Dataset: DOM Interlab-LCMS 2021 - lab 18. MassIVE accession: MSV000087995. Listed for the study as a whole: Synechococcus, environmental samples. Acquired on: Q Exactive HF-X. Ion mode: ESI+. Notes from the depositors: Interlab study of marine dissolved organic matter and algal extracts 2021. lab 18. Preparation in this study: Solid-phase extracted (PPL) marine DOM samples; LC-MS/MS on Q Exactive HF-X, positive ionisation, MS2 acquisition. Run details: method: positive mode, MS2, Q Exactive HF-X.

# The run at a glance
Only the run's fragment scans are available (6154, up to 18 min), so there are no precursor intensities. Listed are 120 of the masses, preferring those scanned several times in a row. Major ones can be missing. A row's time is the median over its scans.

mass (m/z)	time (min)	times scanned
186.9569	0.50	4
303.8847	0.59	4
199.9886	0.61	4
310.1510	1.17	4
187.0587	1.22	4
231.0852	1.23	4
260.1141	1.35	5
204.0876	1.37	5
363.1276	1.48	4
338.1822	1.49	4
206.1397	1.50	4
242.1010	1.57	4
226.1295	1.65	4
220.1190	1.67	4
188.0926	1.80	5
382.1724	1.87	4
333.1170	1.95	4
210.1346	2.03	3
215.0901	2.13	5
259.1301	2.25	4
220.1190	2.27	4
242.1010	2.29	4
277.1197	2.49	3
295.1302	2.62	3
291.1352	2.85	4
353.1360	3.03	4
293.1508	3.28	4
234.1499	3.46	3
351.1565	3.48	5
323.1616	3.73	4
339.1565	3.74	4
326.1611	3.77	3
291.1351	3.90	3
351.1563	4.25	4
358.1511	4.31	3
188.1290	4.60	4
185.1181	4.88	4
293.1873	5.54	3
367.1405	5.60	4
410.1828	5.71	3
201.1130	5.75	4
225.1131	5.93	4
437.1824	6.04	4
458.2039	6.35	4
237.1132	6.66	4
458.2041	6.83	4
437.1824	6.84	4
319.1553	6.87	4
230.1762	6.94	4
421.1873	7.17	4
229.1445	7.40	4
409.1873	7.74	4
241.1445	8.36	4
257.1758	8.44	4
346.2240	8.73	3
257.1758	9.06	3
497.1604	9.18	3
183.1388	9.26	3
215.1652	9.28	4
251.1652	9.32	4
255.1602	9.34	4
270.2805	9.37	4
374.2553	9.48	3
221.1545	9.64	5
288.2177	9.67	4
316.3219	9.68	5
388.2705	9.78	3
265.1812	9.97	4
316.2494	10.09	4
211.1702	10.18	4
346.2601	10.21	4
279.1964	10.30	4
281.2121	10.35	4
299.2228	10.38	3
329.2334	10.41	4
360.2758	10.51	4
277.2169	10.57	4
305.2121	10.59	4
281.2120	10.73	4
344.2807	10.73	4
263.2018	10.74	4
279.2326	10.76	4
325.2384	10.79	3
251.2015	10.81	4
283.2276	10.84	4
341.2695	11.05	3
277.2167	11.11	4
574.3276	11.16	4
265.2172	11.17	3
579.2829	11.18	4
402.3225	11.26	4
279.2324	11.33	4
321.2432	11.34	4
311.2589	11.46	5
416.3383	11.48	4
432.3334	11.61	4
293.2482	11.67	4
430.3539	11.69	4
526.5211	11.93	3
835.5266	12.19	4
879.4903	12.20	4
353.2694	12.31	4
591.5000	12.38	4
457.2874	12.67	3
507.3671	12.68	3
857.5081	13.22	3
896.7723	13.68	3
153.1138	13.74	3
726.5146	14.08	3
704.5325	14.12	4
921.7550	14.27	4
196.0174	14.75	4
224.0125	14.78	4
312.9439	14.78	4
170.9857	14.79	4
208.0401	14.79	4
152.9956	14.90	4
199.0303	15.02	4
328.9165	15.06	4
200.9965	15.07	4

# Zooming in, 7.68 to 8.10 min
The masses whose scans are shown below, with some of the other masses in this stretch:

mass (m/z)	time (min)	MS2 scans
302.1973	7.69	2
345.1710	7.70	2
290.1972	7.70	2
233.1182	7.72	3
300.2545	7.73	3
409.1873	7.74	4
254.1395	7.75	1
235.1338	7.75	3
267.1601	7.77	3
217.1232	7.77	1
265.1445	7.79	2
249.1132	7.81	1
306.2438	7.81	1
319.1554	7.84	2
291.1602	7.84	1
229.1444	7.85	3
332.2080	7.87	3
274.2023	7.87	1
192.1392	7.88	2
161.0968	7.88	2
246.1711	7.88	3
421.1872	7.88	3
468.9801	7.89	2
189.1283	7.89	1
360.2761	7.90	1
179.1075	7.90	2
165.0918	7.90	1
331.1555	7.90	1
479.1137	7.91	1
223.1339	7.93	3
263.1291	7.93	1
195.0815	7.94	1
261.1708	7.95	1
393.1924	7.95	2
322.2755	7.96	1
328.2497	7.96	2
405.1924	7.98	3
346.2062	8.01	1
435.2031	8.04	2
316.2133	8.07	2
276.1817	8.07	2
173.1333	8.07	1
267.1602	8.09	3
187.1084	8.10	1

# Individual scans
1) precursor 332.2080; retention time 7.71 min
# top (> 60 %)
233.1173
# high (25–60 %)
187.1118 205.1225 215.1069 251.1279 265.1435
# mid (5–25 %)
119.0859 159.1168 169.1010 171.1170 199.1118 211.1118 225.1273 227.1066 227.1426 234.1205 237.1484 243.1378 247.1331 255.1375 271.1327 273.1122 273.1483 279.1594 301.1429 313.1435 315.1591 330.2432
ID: C16H30NO6+; most likely C16H26O6 as [M+NH4]+. No structure assigned. (p = 0.97).
Assigned peaks:
- 119.0859 C9H11+
- 159.1168 C12H15+
- 169.1010 C13H13+
- 171.1170 C13H15+
- 187.1118 C13H15O+
- 199.1118 C14H15O+
- 205.1225 C13H17O2+
- 215.1069 C14H15O2+
- 233.1173 C14H17O3+
- 237.1484 C14H21O3+
- 243.1378 C16H19O2+
- 247.1331 C15H19O3+
- 251.1279 C14H19O4+
- 265.1435 C15H21O4+
- 279.1594 C16H23O4+ loss of 2 H2O + NH3

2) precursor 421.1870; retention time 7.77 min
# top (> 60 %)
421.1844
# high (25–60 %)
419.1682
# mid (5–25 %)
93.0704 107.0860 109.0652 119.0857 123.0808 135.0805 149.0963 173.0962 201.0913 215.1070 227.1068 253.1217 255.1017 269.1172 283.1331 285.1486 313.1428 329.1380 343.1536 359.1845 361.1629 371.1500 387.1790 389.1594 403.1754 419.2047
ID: Ion formula probably C22H29O8+. (p = 0.78).
Assigned peaks:
- 93.0704 C7H9+
- 107.0860 C8H11+
- 109.0652 C7H9O+
- 119.0857 C9H11+
- 123.0808 C8H11O+
- 135.0805 C9H11O+
- 149.0963 C10H13O+
- 173.0962 C12H13O+
- 201.0913 C13H13O2+
- 215.1070 C14H15O2+
- 227.1068 C15H15O2+
- 253.1217 C17H17O2+
- 255.1017 C16H15O3+
- 269.1172 C17H17O3+
- 283.1331 C18H19O3+
- 285.1486 C18H21O3+
- 313.1428 C19H21O4+
- 329.1380 C19H21O5+ loss of C3H8O3
- 343.1536 C20H23O5+ loss of C2H6O3
- 359.1845 C21H27O5+ loss of CH2O3
- 371.1500 C21H23O6+
- 389.1594 C21H25O7+ loss of CH4O
- 403.1754 C22H27O7+ loss of H2O
- 421.1844 C22H29O8+ precursor

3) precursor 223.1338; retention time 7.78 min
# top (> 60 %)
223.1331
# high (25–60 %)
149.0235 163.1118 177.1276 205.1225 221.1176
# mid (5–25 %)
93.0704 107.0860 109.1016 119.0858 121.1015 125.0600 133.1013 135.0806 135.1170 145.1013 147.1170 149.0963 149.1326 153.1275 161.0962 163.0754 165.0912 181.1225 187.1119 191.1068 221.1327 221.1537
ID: Ion formula C13H19O3+; adduct and structure open. (p = 1.00).
Assigned peaks:
- 93.0704 C7H9+
- 107.0860 C8H11+
- 109.1016 C8H13+
- 119.0858 C9H11+
- 125.0600 C7H9O2+ loss of C6H10O
- 133.1013 C10H13+ loss of C3H6O3
- 135.0806 C9H11O+ loss of C4H8O2
- 135.1170 C10H15+ loss of C3H4O3
- 145.1013 C11H13+ loss of C2H6O3
- 147.1170 C11H15+ loss of C2H4O3
- 149.0963 C10H13O+ loss of C3H6O2
- 149.1326 C11H17+ loss of C2H2O3
- 153.1275 C10H17O+ loss of C3H2O2
- 161.0962 C11H13O+ loss of C2H6O2
- 163.0754 C10H11O2+ loss of C3H8O
- 163.1118 C11H15O+ loss of C2H4O2
- 165.0912 C10H13O2+ loss of C3H6O
- 177.1276 C12H17O+ loss of CH2O2
- 181.1225 C11H17O2+ loss of C2H2O
- 187.1119 C13H15O+ loss of 2 H2O
- 191.1068 C12H15O2+ loss of CH4O
- 205.1225 C13H17O2+ loss of H2O
- 223.1331 C13H19O3+ precursor

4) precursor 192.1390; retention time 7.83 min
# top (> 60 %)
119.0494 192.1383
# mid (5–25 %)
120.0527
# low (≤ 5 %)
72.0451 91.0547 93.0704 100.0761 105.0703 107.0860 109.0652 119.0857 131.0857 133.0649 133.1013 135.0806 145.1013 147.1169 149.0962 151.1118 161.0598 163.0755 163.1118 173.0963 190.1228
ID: Ion formula C12H18NO+; adduct and structure open. (p = 1.00).
Assigned peaks:
- 100.0761 C5H10NO+ loss of C7H8
- 119.0494 C8H7O+ loss of C4H11N
- 119.0857 C9H11+ loss of C3H7NO
- 131.0857 C10H11+ loss of C2H7NO
- 133.1013 C10H13+ loss of C2H5NO
- 145.1013 C11H13+ loss of CH5NO
- 149.0962 C10H13O+ loss of C2H5N
- 163.1118 C11H15O+ loss of CH3N
- 192.1383 C12H18NO+ precursor

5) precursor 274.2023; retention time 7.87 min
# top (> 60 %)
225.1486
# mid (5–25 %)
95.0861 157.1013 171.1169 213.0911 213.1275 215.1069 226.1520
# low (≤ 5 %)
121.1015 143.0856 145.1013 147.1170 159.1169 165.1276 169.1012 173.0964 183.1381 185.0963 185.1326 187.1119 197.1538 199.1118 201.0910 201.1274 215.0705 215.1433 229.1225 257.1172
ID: C14H28NO4+; most likely C14H24O4 as [M+NH4]+. No structure assigned. (p = 0.98).
Assigned peaks:
- 95.0861 C7H11+
- 145.1013 C11H13+
- 147.1170 C11H15+
- 157.1013 C12H13+
- 171.1169 C13H15+
- 183.1381 C11H19O2+ loss of C3H9NO2
- 197.1538 C12H21O2+ loss of C2H7NO2
- 225.1486 C13H21O3+

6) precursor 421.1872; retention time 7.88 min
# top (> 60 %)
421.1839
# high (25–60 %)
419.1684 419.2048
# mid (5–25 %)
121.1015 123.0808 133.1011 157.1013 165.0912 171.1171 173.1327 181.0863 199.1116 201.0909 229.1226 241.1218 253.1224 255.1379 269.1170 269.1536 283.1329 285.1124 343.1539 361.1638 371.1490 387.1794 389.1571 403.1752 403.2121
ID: Ion formula probably C22H29O8+. (p = 0.81).
Assigned peaks:
- 123.0808 C8H11O+
- 133.1011 C10H13+
- 157.1013 C12H13+
- 165.0912 C10H13O2+
- 171.1171 C13H15+
- 173.1327 C13H17+
- 181.0863 C10H13O3+
- 199.1116 C14H15O+
- 201.0909 C13H13O2+
- 229.1226 C15H17O2+
- 241.1218 C16H17O2+
- 253.1224 C17H17O2+
- 255.1379 C17H19O2+
- 269.1170 C17H17O3+
- 269.1536 C18H21O2+
- 283.1329 C18H19O3+
- 285.1124 C17H17O4+
- 343.1539 C20H23O5+ loss of C2H6O3
- 361.1638 C20H25O6+ loss of C2H4O2
- 371.1490 C21H23O6+
- 403.1752 C22H27O7+ loss of H2O
- 421.1839 C22H29O8+ precursor

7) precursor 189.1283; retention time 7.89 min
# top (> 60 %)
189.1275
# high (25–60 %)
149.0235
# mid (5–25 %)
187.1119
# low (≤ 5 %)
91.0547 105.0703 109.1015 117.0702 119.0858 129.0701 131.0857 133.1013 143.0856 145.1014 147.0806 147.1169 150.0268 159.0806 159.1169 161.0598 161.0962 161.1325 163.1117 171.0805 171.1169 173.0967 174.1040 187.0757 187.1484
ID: Ion formula C13H17O+; adduct and structure open.

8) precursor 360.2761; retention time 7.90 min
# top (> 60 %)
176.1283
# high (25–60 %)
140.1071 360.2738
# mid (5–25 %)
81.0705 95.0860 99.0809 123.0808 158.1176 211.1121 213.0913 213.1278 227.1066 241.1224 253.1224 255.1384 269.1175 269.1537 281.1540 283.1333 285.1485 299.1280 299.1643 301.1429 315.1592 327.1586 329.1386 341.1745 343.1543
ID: Ion formula probably C19H38NO5+.

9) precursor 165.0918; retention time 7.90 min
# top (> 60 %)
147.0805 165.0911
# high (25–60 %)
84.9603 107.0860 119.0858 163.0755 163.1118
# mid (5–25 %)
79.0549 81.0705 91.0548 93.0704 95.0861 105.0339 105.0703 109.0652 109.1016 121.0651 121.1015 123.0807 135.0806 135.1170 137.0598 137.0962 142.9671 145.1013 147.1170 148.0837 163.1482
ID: Ion formula C10H13O2+; adduct and structure open. (p = 1.00).
Assigned peaks:
- 79.0549 C6H7+ loss of C4H6O2
- 81.0705 C6H9+ loss of C4H4O2
- 91.0548 C7H7+ loss of C3H6O2
- 93.0704 C7H9+ loss of C3H4O2
- 95.0861 C7H11+ loss of C3H2O2
- 105.0339 C7H5O+ loss of C3H8O
- 105.0703 C8H9+ loss of C2H4O2
- 107.0860 C8H11+ loss of C2H2O2
- 109.0652 C7H9O+ loss of C3H4O
- 109.1016 C8H13+ loss of C2O2
- 119.0858 C9H11+ loss of CH2O2
- 121.0651 C8H9O+ loss of C2H4O
- 123.0807 C8H11O+ loss of C2H2O
- 135.0806 C9H11O+ loss of CH2O
- 137.0598 C8H9O2+ loss of C2H4
- 137.0962 C9H13O+ loss of CO
- 147.0805 C10H11O+ loss of H2O
- 165.0911 C10H13O2+ precursor

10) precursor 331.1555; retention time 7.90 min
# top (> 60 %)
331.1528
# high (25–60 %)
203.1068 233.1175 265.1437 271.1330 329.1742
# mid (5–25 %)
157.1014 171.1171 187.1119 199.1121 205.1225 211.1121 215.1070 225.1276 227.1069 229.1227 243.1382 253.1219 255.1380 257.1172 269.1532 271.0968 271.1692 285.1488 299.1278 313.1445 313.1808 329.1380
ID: C19H23O5+; most likely C19H22O5 as [M+H]+. No structure assigned. (p = 0.83).
Assigned peaks:
- 157.1014 C12H13+
- 171.1171 C13H15+
- 187.1119 C13H15O+
- 199.1121 C14H15O+
- 203.1068 C13H15O2+
- 205.1225 C13H17O2+
- 211.1121 C15H15O+
- 215.1070 C14H15O2+
- 225.1276 C16H17O+
- 227.1069 C15H15O2+
- 229.1227 C15H17O2+
- 233.1175 C14H17O3+ loss of C5H6O2
- 243.1382 C16H19O2+ loss of C3H4O3
- 253.1219 C17H17O2+ loss of C2H6O3
- 255.1380 C17H19O2+ loss of C2H4O3
- 257.1172 C16H17O3+ loss of C3H6O2
- 265.1437 C15H21O4+ loss of C4H2O
- 269.1532 C18H21O2+ loss of CH2O3
- 271.0968 C16H15O4+ loss of C3H8O
- 271.1330 C17H19O3+ loss of C2H4O2
- 285.1488 C18H21O3+ loss of CH2O2
- 299.1278 C18H19O4+ loss of CH4O
- 313.1445 C19H21O4+ loss of H2O
- 331.1528 C19H23O5+ precursor
Candidates for C19H22O5 [M+H]+, with the chance of each:
- CC(C)C1OC(=O)C=C2C1=CC1OC(=O)C3(C)C4OC4CC2(C)C13 (in silico) 0.06
- Podolide, CC(C)C1OC(=O)C=C2C3(C)CC=CC4(C)C(=O)OC(C43)C3OC213 0.05
- COC(=O)C1C2C(=CC=CC2(C)C(=O)O)C2CCC3CC21CC3=O 0.04
- something else 0.85

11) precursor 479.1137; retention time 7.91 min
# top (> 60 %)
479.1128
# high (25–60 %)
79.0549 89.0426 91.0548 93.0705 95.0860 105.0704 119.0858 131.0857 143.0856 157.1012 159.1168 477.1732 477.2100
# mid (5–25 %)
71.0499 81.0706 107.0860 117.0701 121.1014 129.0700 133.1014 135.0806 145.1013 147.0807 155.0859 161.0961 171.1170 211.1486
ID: Low-mass fragments fit 171.1170 C13H15+, 159.1168 C12H15+, 157.1012 C12H13+, 155.0859 C12H11+, 145.1013 C11H13+, 143.0856 C11H11+, 133.1014 C10H13+, 131.0857 C10H11+, 129.0700 C10H9+, 119.0858 C9H11+, 117.0701 C9H9+, 107.0860 C8H11+, 105.0704 C8H9+, 95.0860 C7H11+, 93.0705 C7H9+, 91.0548 C7H7+, 81.0706 C6H9+, 79.0549 C6H7+, 71.0499 C4H7O+. Commonly read as 91.0548 (benzyl or tropylium), though other structures fit.

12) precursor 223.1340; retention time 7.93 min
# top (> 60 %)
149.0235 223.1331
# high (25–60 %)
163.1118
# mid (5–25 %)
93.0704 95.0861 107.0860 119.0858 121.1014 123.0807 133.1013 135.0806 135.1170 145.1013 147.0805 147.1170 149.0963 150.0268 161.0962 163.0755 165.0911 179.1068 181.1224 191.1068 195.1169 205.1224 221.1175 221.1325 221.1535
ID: Ion formula C13H19O3+; adduct and structure open. (p = 1.00).
Assigned peaks:
- 93.0704 C7H9+
- 95.0861 C7H11+
- 107.0860 C8H11+
- 119.0858 C9H11+
- 123.0807 C8H11O+
- 133.1013 C10H13+ loss of C3H6O3
- 135.0806 C9H11O+ loss of C4H8O2
- 135.1170 C10H15+ loss of C3H4O3
- 145.1013 C11H13+ loss of C2H6O3
- 147.0805 C10H11O+ loss of C3H8O2
- 147.1170 C11H15+ loss of C2H4O3
- 149.0963 C10H13O+ loss of C3H6O2
- 161.0962 C11H13O+ loss of C2H6O2
- 163.0755 C10H11O2+ loss of C3H8O
- 163.1118 C11H15O+ loss of C2H4O2
- 165.0911 C10H13O2+ loss of C3H6O
- 179.1068 C11H15O2+ loss of C2H4O
- 181.1224 C11H17O2+ loss of C2H2O
- 191.1068 C12H15O2+ loss of CH4O
- 205.1224 C13H17O2+ loss of H2O
- 223.1331 C13H19O3+ precursor

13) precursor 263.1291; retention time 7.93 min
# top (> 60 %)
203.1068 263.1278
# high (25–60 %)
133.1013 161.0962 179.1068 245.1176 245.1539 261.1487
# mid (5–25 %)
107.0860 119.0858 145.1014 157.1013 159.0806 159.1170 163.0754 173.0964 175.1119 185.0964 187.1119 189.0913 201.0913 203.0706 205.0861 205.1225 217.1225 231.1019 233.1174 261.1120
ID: Ion formula C15H19O4+; adduct and structure open. (p = 1.00).
Assigned peaks:
- 107.0860 C8H11+
- 119.0858 C9H11+
- 133.1013 C10H13+
- 145.1014 C11H13+
- 157.1013 C12H13+
- 159.0806 C11H11O+
- 159.1170 C12H15+
- 161.0962 C11H13O+
- 163.0754 C10H11O2+
- 173.0964 C12H13O+ loss of C3H6O3
- 175.1119 C12H15O+ loss of C3H4O3
- 179.1068 C11H15O2+ loss of C4H4O2
- 185.0964 C13H13O+ loss of C2H6O3
- 187.1119 C13H15O+ loss of C2H4O3
- 189.0913 C12H13O2+ loss of C3H6O2
- 201.0913 C13H13O2+ loss of C2H6O2
- 203.0706 C12H11O3+ loss of C3H8O
- 203.1068 C13H15O2+ loss of C2H4O2
- 205.0861 C12H13O3+ loss of C3H6O
- 205.1225 C13H17O2+ loss of C2H2O2
- 217.1225 C14H17O2+ loss of CH2O2
- 231.1019 C14H15O3+ loss of CH4O
- 233.1174 C14H17O3+ loss of CH2O
- 245.1176 C15H17O3+ loss of H2O
- 263.1278 C15H19O4+ precursor

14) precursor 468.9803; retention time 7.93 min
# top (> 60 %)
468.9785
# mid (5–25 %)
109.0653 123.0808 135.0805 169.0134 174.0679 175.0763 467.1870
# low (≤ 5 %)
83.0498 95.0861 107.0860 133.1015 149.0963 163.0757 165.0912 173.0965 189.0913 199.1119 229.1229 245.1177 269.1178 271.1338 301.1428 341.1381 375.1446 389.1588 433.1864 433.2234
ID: Low-mass fragments fit 133.1015 C10H13+, 123.0808 C8H11O+, 109.0653 C7H9O+, 107.0860 C8H11+, 95.0861 C7H11+, 83.0498 C5H7O+.

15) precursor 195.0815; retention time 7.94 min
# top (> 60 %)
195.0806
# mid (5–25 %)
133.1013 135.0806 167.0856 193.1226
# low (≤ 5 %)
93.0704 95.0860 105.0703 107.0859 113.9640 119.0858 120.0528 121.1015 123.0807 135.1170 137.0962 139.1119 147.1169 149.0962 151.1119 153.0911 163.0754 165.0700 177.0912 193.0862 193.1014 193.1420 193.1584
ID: Mass differences fit CO to 167.0856, CH2O to 165.0700. Low-mass fragments fit 133.1013 C10H13+, 119.0858 C9H11+.

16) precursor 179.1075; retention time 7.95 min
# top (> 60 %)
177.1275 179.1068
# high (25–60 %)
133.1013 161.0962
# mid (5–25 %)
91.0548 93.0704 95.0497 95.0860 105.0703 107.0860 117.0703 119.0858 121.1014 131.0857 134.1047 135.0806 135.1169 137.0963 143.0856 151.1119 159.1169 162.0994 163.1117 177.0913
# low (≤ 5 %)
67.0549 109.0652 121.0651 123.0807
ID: C11H15O2+; most likely C11H14O2 as [M+H]+. No structure assigned. (p = 0.77).
Assigned peaks:
- 67.0549 C5H7+
- 91.0548 C7H7+ loss of C4H8O2
- 93.0704 C7H9+ loss of C4H6O2
- 95.0497 C6H7O+ loss of C5H8O
- 95.0860 C7H11+ loss of C4H4O2
- 105.0703 C8H9+ loss of C3H6O2
- 107.0860 C8H11+ loss of C3H4O2
- 109.0652 C7H9O+ loss of C4H6O
- 117.0703 C9H9+ loss of C2H6O2
- 119.0858 C9H11+ loss of C2H4O2
- 121.0651 C8H9O+ loss of C3H6O
- 123.0807 C8H11O+ loss of C3H4O
- 131.0857 C10H11+ loss of CH4O2
- 133.1013 C10H13+ loss of CH2O2
- 135.0806 C9H11O+ loss of C2H4O
- 135.1169 C10H15+ loss of CO2
- 137.0963 C9H13O+ loss of C2H2O
- 143.0856 C11H11+ loss of 2 H2O
- 151.1119 C10H15O+ loss of CO
- 161.0962 C11H13O+ loss of H2O
- 179.1068 C11H15O2+ precursor

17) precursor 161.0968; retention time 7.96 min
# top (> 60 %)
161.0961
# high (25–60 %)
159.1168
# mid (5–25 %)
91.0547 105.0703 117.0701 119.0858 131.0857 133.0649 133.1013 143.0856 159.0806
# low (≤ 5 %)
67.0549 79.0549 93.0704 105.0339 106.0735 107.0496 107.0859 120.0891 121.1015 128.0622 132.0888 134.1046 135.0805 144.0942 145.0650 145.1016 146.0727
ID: Ion formula C11H13O+; adduct and structure open. (p = 1.00).
Assigned peaks:
- 67.0549 C5H7+ loss of C6H6O
- 79.0549 C6H7+ loss of C5H6O
- 91.0547 C7H7+ loss of C4H6O
- 93.0704 C7H9+ loss of C4H4O
- 105.0339 C7H5O+ loss of C4H8
- 105.0703 C8H9+ loss of C3H4O
- 107.0496 C7H7O+ loss of C4H6
- 107.0859 C8H11+ loss of C3H2O
- 117.0701 C9H9+ loss of C2H4O
- 119.0858 C9H11+ loss of C2H2O
- 131.0857 C10H11+ loss of CH2O
- 133.0649 C9H9O+ loss of C2H4
- 133.1013 C10H13+ loss of CO
- 135.0805 C9H11O+ loss of C2H2
- 143.0856 C11H11+ loss of H2O
- 145.0650 C10H9O+ loss of CH4
- 161.0961 C11H13O+ precursor

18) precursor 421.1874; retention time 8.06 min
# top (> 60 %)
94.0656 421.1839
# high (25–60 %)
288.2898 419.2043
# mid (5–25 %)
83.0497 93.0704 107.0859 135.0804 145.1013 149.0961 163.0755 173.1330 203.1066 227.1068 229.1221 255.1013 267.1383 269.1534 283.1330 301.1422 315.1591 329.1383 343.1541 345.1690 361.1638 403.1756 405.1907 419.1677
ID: Ion formula probably C22H29O8+. (p = 0.68).
Assigned peaks:
- 83.0497 C5H7O+
- 93.0704 C7H9+
- 107.0859 C8H11+
- 135.0804 C9H11O+
- 145.1013 C11H13+
- 149.0961 C10H13O+
- 163.0755 C10H11O2+
- 173.1330 C13H17+
- 203.1066 C13H15O2+
- 227.1068 C15H15O2+
- 229.1221 C15H17O2+
- 255.1013 C16H15O3+
- 267.1383 C18H19O2+
- 269.1534 C18H21O2+
- 283.1330 C18H19O3+
- 315.1591 C19H23O4+
- 329.1383 C19H21O5+ loss of C3H8O3
- 343.1541 C20H23O5+ loss of C2H6O3
- 345.1690 C20H25O5+ loss of C2H4O3
- 361.1638 C20H25O6+ loss of C2H4O2
- 403.1756 C22H27O7+ loss of H2O
- 421.1839 C22H29O8+ precursor

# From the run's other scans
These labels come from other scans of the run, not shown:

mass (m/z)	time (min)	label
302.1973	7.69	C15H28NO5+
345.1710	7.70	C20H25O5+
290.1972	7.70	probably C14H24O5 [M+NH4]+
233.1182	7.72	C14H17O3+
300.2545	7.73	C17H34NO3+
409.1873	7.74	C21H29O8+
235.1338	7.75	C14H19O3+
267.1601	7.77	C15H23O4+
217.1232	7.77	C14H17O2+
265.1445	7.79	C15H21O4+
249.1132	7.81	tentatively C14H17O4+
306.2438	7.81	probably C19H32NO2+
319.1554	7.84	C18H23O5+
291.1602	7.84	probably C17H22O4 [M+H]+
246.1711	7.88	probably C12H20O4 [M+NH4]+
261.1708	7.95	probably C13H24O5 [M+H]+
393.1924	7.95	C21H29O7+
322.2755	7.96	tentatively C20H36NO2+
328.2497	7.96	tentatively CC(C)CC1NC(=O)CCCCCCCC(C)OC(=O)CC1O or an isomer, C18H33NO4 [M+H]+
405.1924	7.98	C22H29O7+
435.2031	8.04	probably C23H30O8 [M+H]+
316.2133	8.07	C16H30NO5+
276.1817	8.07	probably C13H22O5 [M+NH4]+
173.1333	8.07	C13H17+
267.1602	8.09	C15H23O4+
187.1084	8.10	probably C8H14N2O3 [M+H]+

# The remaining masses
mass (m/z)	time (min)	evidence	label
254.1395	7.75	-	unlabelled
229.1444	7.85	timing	probably [M+H]+ of the molecule that gives 246.1711 (C12H20O4)
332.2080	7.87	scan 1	probably C16H26O6 [M+NH4]+
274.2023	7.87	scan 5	probably C14H24O4 [M+NH4]+
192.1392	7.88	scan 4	C12H18NO+
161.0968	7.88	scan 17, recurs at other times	C11H13O+ (perhaps background, or a peak's tail)
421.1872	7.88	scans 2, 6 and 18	tentatively C22H29O8+
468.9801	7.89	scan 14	unlabelled
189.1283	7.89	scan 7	probably C13H17O+
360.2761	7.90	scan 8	tentatively C19H38NO5+
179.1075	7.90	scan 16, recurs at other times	probably C11H14O2 [M+H]+ (perhaps background, or a peak's tail)
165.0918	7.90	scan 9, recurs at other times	C10H13O2+ (perhaps background, or a peak's tail)
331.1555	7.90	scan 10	probably C19H22O5 [M+H]+
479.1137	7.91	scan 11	unlabelled
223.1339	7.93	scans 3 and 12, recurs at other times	C13H19O3+ (perhaps background, or a peak's tail)
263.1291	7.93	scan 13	C15H19O4+
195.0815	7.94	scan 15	unlabelled
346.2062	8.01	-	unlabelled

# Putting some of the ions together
- At 7.88 min, 2 masses probably come from one molecule, C12H20O4: 246.1711 [M+NH4]+ and 229.1444 [M+H]+.